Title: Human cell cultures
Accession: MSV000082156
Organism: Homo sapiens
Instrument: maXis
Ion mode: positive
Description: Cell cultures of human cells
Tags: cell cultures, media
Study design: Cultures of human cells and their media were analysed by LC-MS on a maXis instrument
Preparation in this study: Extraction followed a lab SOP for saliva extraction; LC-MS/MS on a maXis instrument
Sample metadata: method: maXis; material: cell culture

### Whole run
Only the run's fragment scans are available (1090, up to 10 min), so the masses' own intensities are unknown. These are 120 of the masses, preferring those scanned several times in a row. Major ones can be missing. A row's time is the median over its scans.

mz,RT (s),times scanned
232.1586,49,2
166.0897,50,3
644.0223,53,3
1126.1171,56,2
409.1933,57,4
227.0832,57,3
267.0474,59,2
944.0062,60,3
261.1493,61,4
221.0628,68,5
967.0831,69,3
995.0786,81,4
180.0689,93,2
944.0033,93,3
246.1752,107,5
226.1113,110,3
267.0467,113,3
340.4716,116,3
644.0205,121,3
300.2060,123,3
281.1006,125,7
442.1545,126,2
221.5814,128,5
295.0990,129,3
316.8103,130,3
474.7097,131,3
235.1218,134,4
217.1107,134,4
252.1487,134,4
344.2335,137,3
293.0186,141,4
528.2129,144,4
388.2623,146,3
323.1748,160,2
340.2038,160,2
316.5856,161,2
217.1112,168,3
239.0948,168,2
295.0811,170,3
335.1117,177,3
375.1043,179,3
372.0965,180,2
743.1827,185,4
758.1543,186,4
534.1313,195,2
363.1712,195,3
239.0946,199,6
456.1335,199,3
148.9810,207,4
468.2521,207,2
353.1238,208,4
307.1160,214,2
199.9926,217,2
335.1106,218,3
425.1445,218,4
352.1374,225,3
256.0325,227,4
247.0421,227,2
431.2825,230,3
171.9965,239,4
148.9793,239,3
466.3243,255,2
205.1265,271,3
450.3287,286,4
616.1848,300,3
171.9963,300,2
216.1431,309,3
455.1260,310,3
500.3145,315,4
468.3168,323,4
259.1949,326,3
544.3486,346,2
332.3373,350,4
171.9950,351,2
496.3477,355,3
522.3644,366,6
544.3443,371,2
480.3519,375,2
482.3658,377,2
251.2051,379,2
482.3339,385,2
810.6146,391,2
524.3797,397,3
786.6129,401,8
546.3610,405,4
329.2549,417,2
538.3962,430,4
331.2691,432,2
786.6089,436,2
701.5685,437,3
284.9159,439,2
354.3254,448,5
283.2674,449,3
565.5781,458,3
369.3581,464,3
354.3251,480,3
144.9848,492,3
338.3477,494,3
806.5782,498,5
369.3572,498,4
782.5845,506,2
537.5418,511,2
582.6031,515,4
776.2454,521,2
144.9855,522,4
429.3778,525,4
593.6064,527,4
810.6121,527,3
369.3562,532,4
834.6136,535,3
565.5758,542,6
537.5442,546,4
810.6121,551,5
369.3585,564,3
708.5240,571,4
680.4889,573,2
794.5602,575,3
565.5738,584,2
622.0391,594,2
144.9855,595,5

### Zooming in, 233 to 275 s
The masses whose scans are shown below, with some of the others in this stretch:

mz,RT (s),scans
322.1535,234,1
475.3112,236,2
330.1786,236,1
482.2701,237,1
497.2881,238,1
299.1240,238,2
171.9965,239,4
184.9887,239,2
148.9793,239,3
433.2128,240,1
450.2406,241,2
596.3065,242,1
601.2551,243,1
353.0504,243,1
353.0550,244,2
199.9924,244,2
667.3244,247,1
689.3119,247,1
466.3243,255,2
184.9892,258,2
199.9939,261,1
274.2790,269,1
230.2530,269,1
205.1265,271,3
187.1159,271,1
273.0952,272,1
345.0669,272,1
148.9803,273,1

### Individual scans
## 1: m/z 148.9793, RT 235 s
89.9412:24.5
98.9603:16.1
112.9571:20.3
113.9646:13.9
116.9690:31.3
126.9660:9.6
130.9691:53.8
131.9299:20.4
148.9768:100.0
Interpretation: Likely inorganic or metal-containing ion. (p = 0.80)

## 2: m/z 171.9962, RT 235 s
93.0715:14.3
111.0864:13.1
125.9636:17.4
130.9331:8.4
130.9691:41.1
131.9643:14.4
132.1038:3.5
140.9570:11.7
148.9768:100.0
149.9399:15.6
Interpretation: Likely inorganic or metal-containing ion. This scan alone may not settle the call. (p = 0.78)

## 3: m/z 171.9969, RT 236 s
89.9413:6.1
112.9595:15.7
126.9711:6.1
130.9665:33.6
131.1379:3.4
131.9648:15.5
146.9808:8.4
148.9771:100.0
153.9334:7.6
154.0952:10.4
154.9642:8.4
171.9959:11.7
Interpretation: Likely inorganic or metal-containing ion. This scan alone may not settle the call. (p = 0.78)

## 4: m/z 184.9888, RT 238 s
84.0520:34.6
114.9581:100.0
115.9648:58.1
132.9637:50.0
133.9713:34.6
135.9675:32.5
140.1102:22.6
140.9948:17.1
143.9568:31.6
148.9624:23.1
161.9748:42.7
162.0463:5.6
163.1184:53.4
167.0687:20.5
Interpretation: Likely inorganic or metal-containing ion. This scan alone may not settle the call. (p = 0.78)

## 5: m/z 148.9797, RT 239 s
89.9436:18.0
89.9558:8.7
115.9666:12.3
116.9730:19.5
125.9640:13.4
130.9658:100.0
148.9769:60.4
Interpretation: Likely inorganic or metal-containing ion. (p = 0.80)

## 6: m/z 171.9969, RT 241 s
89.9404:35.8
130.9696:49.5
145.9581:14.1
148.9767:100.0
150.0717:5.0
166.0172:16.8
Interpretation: Likely inorganic or metal-containing ion. (p = 0.80)

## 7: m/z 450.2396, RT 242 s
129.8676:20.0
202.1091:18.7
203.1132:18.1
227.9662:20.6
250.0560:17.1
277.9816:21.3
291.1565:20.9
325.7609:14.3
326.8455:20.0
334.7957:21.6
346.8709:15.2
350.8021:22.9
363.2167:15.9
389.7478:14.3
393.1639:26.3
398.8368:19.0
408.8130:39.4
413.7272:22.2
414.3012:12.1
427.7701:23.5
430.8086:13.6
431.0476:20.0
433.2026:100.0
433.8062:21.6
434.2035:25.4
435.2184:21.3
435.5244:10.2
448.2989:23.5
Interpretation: The ion is C20H36NO10+. This scan alone may not settle the call. Some main peaks are unassigned, so the spectrum may be mixed.

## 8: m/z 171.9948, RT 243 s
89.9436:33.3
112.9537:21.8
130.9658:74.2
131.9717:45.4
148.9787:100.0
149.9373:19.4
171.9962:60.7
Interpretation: Likely inorganic or metal-containing ion. (p = 0.80)

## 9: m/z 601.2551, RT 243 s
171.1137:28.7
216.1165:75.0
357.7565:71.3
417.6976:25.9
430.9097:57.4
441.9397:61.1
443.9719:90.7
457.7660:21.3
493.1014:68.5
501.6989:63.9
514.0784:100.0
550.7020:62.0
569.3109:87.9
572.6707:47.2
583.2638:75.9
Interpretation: Tentative composition C26H42NaO14+. This ion alone may not settle the call.

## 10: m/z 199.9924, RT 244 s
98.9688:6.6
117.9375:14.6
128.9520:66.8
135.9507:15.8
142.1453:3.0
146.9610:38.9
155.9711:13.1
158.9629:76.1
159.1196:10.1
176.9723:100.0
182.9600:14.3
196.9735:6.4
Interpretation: Likely inorganic or metal-containing ion. (p = 0.80)

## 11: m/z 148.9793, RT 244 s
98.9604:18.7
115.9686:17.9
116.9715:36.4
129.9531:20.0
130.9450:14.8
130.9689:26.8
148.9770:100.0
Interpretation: Likely inorganic or metal-containing ion. This scan alone may not settle the call. (p = 0.58)

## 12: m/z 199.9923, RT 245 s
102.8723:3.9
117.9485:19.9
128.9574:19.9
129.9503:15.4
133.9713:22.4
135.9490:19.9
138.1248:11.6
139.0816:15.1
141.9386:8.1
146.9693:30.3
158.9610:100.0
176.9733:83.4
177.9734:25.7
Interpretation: Likely inorganic or metal-containing ion. This scan alone may not settle the call. (p = 0.78)

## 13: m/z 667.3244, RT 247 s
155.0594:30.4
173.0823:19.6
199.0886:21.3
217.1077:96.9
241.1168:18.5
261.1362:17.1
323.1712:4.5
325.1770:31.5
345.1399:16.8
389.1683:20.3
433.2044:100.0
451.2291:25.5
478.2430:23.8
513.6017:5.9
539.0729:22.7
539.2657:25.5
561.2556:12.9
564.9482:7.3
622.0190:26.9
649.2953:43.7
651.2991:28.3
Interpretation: Ion C30H51O16+, likely [M+H]+ of C30H50O16; structure open. This scan alone may not settle the call. (p = 0.83).
Chance of each structure for C30H50O16 [M+H]+: 12% O=C(O)CCCCC(=O)OCCOCCOC(=O)CCCCC(=O)OCCOCCOC(=O)CCCCC(=O)OCCOCCO (in silico) | 88% none of these
Peaks: 561.2556 C26H41O13+ | 433.2044 C20H33O10+ | 389.1683 C14H29O12+ | 345.1399 C12H25O11+ | 323.1712 C14H27O8+ | 261.1362 C12H21O6+ | 217.1077 C10H17O5+ | 173.0823 C8H13O4+

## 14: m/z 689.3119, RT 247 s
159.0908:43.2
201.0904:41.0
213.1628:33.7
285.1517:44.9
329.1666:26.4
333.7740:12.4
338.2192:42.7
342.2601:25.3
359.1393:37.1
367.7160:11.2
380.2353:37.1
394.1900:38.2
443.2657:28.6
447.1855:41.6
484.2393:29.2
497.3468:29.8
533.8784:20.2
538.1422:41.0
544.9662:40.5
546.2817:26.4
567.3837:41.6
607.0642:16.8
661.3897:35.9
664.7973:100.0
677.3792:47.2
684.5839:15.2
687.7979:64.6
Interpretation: Tentative composition C30H50NaO16+. This ion alone may not settle the call.

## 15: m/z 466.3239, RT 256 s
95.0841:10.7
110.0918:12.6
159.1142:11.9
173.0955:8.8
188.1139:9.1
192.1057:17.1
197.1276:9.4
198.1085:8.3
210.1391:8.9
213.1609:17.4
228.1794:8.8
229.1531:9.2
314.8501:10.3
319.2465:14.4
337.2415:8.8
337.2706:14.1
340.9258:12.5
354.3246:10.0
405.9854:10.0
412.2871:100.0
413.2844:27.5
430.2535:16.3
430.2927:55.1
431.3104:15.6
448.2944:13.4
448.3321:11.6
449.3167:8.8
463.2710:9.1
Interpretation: Tentative composition C26H44NO6+.

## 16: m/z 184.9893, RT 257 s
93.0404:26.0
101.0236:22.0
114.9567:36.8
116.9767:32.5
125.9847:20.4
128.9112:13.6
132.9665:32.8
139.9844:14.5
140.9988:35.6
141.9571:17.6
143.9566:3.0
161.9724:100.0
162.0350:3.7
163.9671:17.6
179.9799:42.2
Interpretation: Likely inorganic or metal-containing ion. This scan alone may not settle the call. (p = 0.75)

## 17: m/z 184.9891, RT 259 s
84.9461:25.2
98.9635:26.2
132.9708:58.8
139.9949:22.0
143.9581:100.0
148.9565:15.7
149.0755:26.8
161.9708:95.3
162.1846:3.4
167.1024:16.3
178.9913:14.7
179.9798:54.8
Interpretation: Likely inorganic or metal-containing ion. This scan alone may not settle the call. (p = 0.75)

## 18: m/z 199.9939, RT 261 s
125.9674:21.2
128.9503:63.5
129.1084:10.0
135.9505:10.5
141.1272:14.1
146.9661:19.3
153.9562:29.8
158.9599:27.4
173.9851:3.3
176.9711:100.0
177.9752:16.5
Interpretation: Likely inorganic or metal-containing ion. (p = 0.80)

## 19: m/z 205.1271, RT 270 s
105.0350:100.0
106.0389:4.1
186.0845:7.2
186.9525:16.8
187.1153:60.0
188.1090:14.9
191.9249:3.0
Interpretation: Tentative composition C10H21O2S+. This scan alone may not settle the call. Some main peaks are unassigned, so the spectrum may be mixed.

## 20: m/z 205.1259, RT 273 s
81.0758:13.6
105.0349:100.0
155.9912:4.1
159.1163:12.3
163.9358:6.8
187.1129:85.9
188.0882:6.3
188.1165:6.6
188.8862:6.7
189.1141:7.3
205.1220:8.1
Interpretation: Ion C13H17O2+, likely [M+H]+ of C13H16O2; structure open. This scan alone may not settle the call. (p = 0.80).
Chance of each structure for C13H16O2 [M+H]+: 42% (1-hydroxycyclohexyl)-phenylmethanone, O=C(c1ccccc1)C1(O)CCCCC1 | 3% (2-hydroxycyclohexyl)-phenylmethanone, O=C(c1ccccc1)C1CCCCC1O | 55% none of these
Peaks: 205.1220 precursor | 187.1129 C13H15O+ (loss of H2O) | 159.1163 C12H15+ (loss of CH2O2) | 105.0349 C7H5O+

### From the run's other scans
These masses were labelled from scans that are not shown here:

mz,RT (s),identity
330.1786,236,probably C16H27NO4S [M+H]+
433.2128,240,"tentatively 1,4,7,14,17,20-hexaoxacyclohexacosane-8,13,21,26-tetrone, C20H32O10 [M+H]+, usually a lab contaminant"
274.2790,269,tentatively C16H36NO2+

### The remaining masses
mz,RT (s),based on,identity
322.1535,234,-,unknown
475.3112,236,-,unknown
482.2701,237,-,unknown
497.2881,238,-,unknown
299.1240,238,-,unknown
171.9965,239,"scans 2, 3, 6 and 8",probably an inorganic or metal-containing ion
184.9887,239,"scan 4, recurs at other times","probably an inorganic or metal-containing ion (perhaps background, or a peak's tail)"
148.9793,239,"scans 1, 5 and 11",probably an inorganic or metal-containing ion
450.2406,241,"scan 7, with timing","probably [M+NH4]+ of the molecule that gives 433.2128 (C20H32O10), usually a lab contaminant"
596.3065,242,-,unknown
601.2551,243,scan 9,tentatively C26H42NaO14+
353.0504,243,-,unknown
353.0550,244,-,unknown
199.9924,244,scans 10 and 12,probably an inorganic or metal-containing ion
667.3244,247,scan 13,probably C30H50O16 [M+H]+
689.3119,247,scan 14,tentatively C30H50NaO16+
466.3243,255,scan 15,tentatively C26H44NO6+
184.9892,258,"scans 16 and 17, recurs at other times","probably an inorganic or metal-containing ion (perhaps background, or a peak's tail)"
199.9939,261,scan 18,probably an inorganic or metal-containing ion
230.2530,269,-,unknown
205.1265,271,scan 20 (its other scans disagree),probably C13H16O2 [M+H]+
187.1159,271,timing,probably [M+H-H2O]+ of the molecule that gives 205.1265 (C13H16O2)
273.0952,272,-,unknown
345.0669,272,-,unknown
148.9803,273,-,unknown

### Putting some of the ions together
- At 240 s, 2 masses probably come from one molecule, tentatively 1,4,7,14,17,20-hexaoxacyclohexacosane-8,13,21,26-tetrone (C20H32O10), usually a lab contaminant: 433.2128 [M+H]+ and 450.2406 [M+NH4]+.
- At 271 s, 2 masses probably come from one molecule, C13H16O2: 205.1265 [M+H]+ and 187.1159 [M+H-H2O]+.